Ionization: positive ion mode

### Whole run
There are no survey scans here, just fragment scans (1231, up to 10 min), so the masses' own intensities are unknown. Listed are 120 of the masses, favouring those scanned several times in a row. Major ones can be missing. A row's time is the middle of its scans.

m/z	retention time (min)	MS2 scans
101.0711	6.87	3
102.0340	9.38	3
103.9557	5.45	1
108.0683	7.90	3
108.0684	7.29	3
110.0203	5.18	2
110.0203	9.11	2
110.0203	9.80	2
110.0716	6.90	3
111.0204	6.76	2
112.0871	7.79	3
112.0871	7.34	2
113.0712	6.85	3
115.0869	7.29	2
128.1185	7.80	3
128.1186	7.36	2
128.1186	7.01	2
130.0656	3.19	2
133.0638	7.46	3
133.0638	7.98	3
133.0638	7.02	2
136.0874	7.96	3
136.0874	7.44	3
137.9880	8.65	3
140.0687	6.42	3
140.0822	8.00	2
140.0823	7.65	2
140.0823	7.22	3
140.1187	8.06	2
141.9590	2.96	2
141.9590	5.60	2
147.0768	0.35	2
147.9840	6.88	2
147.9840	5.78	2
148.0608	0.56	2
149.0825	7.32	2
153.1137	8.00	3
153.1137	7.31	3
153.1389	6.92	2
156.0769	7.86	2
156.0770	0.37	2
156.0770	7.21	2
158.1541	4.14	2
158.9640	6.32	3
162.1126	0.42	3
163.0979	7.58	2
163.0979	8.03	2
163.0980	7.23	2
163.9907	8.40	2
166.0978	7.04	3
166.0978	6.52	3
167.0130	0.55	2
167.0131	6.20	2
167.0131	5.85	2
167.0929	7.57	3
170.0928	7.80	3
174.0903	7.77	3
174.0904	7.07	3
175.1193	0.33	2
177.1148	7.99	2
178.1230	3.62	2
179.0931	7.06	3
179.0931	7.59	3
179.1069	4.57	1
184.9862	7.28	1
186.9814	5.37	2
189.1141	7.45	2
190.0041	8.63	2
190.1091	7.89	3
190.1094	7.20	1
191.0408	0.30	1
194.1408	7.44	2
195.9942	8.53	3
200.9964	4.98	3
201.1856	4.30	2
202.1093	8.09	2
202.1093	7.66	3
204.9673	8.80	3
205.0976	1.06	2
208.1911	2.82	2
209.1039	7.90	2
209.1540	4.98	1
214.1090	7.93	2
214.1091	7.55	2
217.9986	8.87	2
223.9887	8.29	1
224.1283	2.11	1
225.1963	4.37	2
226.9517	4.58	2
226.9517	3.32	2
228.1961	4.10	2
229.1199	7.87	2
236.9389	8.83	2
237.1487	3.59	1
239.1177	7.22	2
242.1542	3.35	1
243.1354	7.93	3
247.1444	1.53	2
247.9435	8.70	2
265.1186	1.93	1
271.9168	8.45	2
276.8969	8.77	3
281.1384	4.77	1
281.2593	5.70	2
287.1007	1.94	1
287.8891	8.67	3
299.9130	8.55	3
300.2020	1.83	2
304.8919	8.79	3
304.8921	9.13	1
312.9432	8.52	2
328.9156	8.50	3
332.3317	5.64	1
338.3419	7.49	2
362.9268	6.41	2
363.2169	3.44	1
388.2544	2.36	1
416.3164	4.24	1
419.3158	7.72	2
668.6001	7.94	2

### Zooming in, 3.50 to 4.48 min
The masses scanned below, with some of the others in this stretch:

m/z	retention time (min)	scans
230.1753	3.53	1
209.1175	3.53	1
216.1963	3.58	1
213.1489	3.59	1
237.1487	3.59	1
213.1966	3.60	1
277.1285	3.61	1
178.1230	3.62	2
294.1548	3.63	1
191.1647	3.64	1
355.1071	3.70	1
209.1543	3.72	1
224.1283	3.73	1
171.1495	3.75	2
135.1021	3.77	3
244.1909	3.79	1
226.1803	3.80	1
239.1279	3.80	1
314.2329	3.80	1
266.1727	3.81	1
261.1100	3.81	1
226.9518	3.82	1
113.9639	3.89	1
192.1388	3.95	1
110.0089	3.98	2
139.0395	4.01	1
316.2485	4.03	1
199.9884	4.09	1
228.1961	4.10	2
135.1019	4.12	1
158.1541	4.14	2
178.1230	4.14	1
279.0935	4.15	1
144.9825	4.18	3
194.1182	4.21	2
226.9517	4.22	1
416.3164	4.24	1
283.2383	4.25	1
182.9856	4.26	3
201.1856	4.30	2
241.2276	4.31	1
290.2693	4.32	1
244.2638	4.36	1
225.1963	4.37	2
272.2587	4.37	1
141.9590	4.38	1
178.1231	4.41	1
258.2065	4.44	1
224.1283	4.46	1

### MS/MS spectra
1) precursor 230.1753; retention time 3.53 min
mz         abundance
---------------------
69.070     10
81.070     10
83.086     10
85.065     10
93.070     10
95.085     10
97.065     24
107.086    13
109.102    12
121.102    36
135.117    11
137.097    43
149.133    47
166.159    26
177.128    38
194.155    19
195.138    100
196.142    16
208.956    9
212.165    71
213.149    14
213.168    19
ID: Peaks explained: 212.165 C12H22NO2+, 195.138 C12H19O2+. Composition C12H24NO3+; not identified further.

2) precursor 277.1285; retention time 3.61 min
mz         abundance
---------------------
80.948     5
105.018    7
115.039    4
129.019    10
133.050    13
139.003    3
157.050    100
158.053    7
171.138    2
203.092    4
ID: Losses: C3H6O2 (methyl acetate or propionic acid) to 203.092. Neutral formula C12H20O7 ([M+H]+); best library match Triethyl citrate, SMILES CCOC(=O)CC(O)(CC(=O)OCC)C(=O)OCC. (Organic acids and derivatives / Carboxylic acids and derivatives)

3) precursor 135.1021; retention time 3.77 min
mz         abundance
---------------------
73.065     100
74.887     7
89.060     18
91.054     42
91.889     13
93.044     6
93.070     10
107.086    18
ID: Mass differences fit C2H6O to 89.060. Fragments: 89.060 C4H9O2+, 73.065 C4H9O+. [M+H]+ of C6H14O3, probably 2-(2-Ethoxyethoxy)ethanol, CCOCCOCCO. Class: Organooxygen compounds.
Possible structures for C6H14O3 [M+H]+ (probability): 2-(2-Ethoxyethoxy)ethanol, CCOCCOCCO (82%) | something else (18%)

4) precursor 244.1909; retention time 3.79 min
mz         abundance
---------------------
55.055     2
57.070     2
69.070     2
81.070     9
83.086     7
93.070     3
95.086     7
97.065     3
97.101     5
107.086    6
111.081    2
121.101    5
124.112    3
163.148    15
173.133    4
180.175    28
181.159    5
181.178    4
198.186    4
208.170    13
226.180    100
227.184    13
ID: Fragments: 226.180 C13H24NO2+, 180.175 C12H22N+, 163.148 C12H19+. Likely formula C13H25NO3 ([M+H]+, ion C13H26NO3+). Class: Fatty Acyls.
Possible structures for C13H25NO3 [M+H]+ (probability): 13-amino-13-oxotridecanoic acid, NC(=O)CCCCCCCCCCCC(=O)O (in silico) (21%) | something else (79%)

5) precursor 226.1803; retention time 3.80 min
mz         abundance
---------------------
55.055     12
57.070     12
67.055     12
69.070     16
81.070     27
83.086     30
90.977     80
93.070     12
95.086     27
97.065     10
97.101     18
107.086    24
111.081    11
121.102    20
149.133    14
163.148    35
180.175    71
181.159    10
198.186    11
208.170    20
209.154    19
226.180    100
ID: Appears at about the same time as scan 4, and the two masses fit one molecule, C13H25NO3, as [M+H]+ there and [M+H-H2O]+ here. That would make the ion C13H24NO2+.

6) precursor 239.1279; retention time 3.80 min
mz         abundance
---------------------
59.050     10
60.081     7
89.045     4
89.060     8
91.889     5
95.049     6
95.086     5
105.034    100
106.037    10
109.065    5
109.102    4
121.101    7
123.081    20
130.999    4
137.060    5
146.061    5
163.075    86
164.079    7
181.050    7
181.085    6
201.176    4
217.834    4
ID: Likely formula C13H18O4 ([M+H]+, ion C13H19O4+).
Possible structures for C13H18O4 [M+H]+ (probability): 2-[2-(2-methoxyethoxy)ethoxy]-1-phenylethanone, COCCOCCOCC(=O)c1ccccc1 (14%) | 1-(2-hydroxypropoxy)propan-2-yl benzoate, CC(O)COCC(C)OC(=O)c1ccccc1 (9%) | something else (77%)

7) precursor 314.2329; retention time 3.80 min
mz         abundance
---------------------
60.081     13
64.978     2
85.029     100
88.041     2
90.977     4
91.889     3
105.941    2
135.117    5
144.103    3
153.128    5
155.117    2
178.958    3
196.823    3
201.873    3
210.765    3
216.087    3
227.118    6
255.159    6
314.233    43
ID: Assigned ions: 255.159 C14H23O4+, 135.117 C10H15+, 85.029 C4H5O2+, 60.081 C3H10N+. acylcarnitine; CAR 10:1; C17H31NO4; [M+H]+. The chain is known only by its carbons and double bonds.

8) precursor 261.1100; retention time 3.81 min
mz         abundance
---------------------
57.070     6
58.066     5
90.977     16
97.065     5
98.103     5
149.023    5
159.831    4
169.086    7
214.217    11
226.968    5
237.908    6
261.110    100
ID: Elutes with scan 6, and together they fit one molecule, C13H18O4, as [M+H]+ there and [M+Na]+ here. So this ion is probably C13H18NaO4+.

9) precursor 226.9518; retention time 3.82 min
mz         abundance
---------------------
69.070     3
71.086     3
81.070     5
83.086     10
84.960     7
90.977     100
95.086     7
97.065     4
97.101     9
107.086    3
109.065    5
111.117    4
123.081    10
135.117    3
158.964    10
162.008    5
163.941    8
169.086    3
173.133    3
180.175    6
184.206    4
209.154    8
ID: Reads as salt cluster ion. This scan alone may not settle the call.

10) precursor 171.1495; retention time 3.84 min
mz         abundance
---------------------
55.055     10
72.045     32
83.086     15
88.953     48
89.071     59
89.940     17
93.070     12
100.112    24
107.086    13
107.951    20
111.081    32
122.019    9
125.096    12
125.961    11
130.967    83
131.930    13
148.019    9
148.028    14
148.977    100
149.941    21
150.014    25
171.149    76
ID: Tentative composition C9H19N2O+. Much of the strong signal is not assigned to this ion.

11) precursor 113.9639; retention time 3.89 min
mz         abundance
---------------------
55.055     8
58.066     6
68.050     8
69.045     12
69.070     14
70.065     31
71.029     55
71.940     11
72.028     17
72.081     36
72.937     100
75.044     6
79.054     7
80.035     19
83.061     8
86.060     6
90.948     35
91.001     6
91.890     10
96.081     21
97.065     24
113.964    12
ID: Likely iron adduct ion: FeC2H4NO+. This scan alone may not settle the call.

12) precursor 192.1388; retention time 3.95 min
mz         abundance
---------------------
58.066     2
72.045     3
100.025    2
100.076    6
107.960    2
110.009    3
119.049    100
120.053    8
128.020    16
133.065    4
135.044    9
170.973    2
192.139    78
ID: Assigned product ions: 119.049 C8H7O+, 100.076 C5H10NO+. Composition C12H18NO+; not identified further. Class: Benzene and substituted derivatives.

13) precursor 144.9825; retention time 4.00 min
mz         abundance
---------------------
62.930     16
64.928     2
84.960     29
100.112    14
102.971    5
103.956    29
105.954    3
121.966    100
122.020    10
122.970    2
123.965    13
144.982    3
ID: Reads as inorganic or metal-containing ion.

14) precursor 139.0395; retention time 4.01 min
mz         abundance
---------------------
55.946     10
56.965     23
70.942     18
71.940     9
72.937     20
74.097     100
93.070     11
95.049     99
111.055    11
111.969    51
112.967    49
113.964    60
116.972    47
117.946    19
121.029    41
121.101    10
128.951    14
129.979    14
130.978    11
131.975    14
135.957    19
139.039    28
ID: Mass differences fit H2O to 121.029, CO2 to 95.049. Assigned ions: 121.029 C7H5O2+, 95.049 C6H7O+. Likely formula C7H6O3 ([M+H]+, ion C7H7O3+). Much of the strong signal is not assigned to this ion.

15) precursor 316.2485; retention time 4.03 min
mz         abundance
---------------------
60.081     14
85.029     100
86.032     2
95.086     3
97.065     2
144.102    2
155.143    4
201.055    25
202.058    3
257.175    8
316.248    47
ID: The precursor loses C3H9N (trimethylamine) to 257.175. Marker ions: 85.029 acylcarnitine marker, 60.081 protonated trimethylamine. CAR 10:0, C17H33NO4, [M+H]+ (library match). Compound class: acylcarnitine.

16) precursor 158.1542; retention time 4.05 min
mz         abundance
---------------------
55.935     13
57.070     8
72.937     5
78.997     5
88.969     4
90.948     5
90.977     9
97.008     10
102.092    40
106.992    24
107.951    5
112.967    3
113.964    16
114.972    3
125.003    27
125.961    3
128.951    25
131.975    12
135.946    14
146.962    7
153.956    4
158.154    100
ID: Mass differences fit C4H8 to 102.092. Tentative composition C9H20NO+. This scan alone may not settle the call. Much of the strong signal is not assigned to this ion.

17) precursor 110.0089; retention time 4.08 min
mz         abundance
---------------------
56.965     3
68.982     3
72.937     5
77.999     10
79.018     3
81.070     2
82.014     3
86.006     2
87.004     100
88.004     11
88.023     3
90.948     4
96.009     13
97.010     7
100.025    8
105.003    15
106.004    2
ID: Likely magnesium adduct ion: MgC3H4NO2+.

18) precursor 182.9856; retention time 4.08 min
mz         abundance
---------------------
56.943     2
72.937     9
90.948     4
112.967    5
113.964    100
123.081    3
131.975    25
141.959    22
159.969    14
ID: Reads as inorganic or metal-containing ion.

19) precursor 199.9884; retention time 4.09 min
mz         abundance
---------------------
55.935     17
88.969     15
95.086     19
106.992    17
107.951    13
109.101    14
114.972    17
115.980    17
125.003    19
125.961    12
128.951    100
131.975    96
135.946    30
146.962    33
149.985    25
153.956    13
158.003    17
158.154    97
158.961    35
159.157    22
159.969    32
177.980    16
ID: Reads as inorganic or metal-containing ion.

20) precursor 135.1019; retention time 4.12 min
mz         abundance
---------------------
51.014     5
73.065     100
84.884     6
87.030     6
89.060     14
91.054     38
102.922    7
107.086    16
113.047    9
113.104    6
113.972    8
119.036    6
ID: Mass differences fit C2H6O to 89.060. Assigned ions: 89.060 C4H9O2+, 73.065 C4H9O+. [M+H]+ of C6H14O3, probably 2-(2-Ethoxyethoxy)ethanol, CCOCCOCCO. Class: Organooxygen compounds.
Possible structures for C6H14O3 [M+H]+ (probability): 2-(2-Ethoxyethoxy)ethanol, CCOCCOCCO (81%) | something else (19%)

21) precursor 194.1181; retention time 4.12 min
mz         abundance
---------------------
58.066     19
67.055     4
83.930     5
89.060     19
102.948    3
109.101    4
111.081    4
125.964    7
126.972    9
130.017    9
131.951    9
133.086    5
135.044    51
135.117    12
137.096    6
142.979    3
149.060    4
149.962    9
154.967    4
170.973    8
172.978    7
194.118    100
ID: Mass differences fit C3H9N to 135.044. Assigned product ions: 135.117 C10H15+, 135.044 C8H7O2+, 58.066 C3H8N+. Tentative composition C11H16NO2+.
Possible structures for C11H16NO2 [M]+ (probability): (3-carboxyphenyl)methyl-trimethylazanium, C[N+](C)(C)Cc1cccc(C(=O)O)c1 (47%) | (4-carboxyphenyl)methyl-trimethylazanium, C[N+](C)(C)Cc1ccc(C(=O)O)cc1 (5%) | something else (48%)

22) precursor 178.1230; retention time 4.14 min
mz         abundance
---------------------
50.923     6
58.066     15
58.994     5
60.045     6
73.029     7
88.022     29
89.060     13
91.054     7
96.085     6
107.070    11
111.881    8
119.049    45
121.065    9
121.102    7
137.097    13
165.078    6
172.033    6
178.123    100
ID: Mass differences fit C3H9N to 119.049. Likely formula C11H15NO ([M+H]+, ion C11H16NO+). This scan alone may not settle the call.
Possible structures (probability): [2-(2-Aminopropoxy)-3-methylphenyl]methanol, Cc1cccc(CO)c1OCC(C)N as [M+H-H2O]+ (9%) | 1-(7-methyl-2,3-dihydro-1-benzofuran-2-yl)ethanamine, Cc1cccc2c1OC(C(C)N)C2 as [M+H]+ (4%) | 3-ethyl-8-methyl-2,4-dihydro-1,3-benzoxazine, CCN1COc2c(C)cccc2C1 as [M+H]+ (4%) | something else (83%)

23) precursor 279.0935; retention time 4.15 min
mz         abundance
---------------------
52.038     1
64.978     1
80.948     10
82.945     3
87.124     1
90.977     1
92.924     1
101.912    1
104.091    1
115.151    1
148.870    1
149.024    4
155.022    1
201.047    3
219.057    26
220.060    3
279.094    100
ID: Mass differences fit C6H6 to 201.047. Tentative composition C18H16OP+. This scan alone may not settle the call.

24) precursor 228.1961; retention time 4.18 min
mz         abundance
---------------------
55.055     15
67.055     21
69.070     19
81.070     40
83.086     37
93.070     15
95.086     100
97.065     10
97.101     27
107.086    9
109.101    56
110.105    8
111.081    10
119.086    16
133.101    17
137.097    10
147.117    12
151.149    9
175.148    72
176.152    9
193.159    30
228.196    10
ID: Composition C13H26NO2+; not identified further. Class: Fatty Acyls.

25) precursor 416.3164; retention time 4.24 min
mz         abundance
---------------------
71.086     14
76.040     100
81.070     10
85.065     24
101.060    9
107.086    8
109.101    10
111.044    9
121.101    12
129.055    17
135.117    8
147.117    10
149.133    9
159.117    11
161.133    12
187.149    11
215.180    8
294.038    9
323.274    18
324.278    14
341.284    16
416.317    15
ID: Peaks explained: 85.065 C5H9O+, 76.040 C2H6NO2+. Composition C26H42NO3+; not identified further. Class: Steroids and steroid derivatives.

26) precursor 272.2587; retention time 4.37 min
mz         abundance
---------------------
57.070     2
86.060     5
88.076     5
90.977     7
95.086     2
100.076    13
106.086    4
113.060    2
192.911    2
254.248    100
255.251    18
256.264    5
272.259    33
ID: Likely formula C16H33NO2 ([M+H]+, ion C16H34NO2+).
Possible structures for C16H33NO2 [M+H]+ (probability): CCCCCCCCCCCCN1CCOC(O)C1 (in silico) (11%) | something else (89%)

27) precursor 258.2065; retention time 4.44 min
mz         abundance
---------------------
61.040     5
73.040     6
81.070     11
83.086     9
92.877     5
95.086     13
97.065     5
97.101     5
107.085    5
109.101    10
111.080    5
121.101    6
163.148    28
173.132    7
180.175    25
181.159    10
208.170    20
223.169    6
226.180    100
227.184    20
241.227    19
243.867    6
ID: Likely formula C14H27NO3 ([M+H]+, ion C14H28NO3+). Class: Fatty Acyls.
Possible structures for C14H27NO3 [M+H]+ (probability): COC(=O)CCCCCCCCCCCC(N)=O (in silico) (9%) | 14-amino-14-oxotetradecanoic acid, NC(=O)CCCCCCCCCCCCC(=O)O (in silico) (3%) | something else (88%)

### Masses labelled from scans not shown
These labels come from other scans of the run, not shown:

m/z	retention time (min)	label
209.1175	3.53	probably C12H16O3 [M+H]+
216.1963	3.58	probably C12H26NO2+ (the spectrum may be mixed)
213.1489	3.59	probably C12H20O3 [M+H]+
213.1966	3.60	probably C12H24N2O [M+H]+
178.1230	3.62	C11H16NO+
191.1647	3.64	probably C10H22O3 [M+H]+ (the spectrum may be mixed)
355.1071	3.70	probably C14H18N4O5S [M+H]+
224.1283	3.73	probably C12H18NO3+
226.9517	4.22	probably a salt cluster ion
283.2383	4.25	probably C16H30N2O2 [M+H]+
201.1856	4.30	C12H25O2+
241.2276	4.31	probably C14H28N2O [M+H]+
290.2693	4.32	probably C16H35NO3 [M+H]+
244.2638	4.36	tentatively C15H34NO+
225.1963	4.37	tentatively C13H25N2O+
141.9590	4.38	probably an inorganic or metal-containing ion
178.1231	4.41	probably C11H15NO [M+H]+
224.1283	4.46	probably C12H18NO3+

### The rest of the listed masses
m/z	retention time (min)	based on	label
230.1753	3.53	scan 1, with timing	probably [M+NH4]+ of the molecule that gives 213.1489 (C12H20O3)
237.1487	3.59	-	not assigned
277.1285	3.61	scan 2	putatively Triethyl citrate, C12H20O7 [M+H]+, usually a lab contaminant
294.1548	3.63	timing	probably [M+NH4]+ of the molecule that gives 277.1285 (putatively Triethyl citrate), usually a lab contaminant
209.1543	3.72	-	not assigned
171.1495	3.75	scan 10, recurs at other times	tentatively C9H19N2O+ (the spectrum may be mixed) (perhaps background, or a peak's tail)
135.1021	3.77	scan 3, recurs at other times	likely 2-(2-Ethoxyethoxy)ethanol, C6H14O3 [M+H]+, usually a lab contaminant (perhaps background, or a peak's tail)
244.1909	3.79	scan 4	probably C13H25NO3 [M+H]+
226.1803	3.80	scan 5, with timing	probably [M+H-H2O]+ of the molecule that gives 244.1909 (C13H25NO3)
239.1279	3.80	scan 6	probably C13H18O4 [M+H]+
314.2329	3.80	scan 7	CAR 10:1, C17H31NO4 [M+H]+
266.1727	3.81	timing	probably [M+Na]+ of the molecule that gives 244.1909 (C13H25NO3)
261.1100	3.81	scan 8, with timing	probably [M+Na]+ of the molecule that gives 239.1279 (C13H18O4)
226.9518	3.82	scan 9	probably a salt cluster ion
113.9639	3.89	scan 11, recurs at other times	probably an iron adduct ion (perhaps background, or a peak's tail)
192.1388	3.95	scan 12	C12H18NO+
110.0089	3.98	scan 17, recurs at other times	probably a magnesium adduct ion (perhaps background, or a peak's tail)
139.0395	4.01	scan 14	probably C7H6O3 [M+H]+ (the spectrum may be mixed)
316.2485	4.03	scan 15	putatively CAR 10:0, C17H33NO4 [M+H]+
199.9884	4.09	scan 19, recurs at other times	probably an inorganic or metal-containing ion (perhaps background, or a peak's tail)
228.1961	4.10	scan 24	C13H26NO2+
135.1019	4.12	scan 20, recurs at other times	likely 2-(2-Ethoxyethoxy)ethanol, C6H14O3 [M+H]+, usually a lab contaminant (perhaps background, or a peak's tail)
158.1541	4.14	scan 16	tentatively C9H20NO+ (the spectrum may be mixed)
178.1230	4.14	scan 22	probably C11H15NO [M+H]+
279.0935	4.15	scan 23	tentatively C18H16OP+
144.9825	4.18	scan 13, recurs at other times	probably an inorganic or metal-containing ion (perhaps background, or a peak's tail)
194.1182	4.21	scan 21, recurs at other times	tentatively C11H16NO2+ (perhaps background, or a peak's tail)
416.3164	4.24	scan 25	C26H42NO3+
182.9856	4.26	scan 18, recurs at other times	probably an inorganic or metal-containing ion (perhaps background, or a peak's tail)
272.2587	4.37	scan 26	probably C16H33NO2 [M+H]+
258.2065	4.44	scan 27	probably C14H27NO3 [M+H]+

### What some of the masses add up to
- At 3.59 min, 2 masses probably come from one molecule, C12H20O3: 213.1489 [M+H]+ and 230.1753 [M+NH4]+.
- At 3.61 min, 2 masses probably come from one molecule, putatively Triethyl citrate (C12H20O7), usually a lab contaminant: 277.1285 [M+H]+ and 294.1548 [M+NH4]+.
- At 3.79 min, 3 masses probably come from one molecule, C13H25NO3: 244.1909 [M+H]+, 266.1727 [M+Na]+ and 226.1803 [M+H-H2O]+.
- At 3.80 min, 2 masses probably come from one molecule, C13H18O4: 239.1279 [M+H]+ and 261.1100 [M+Na]+.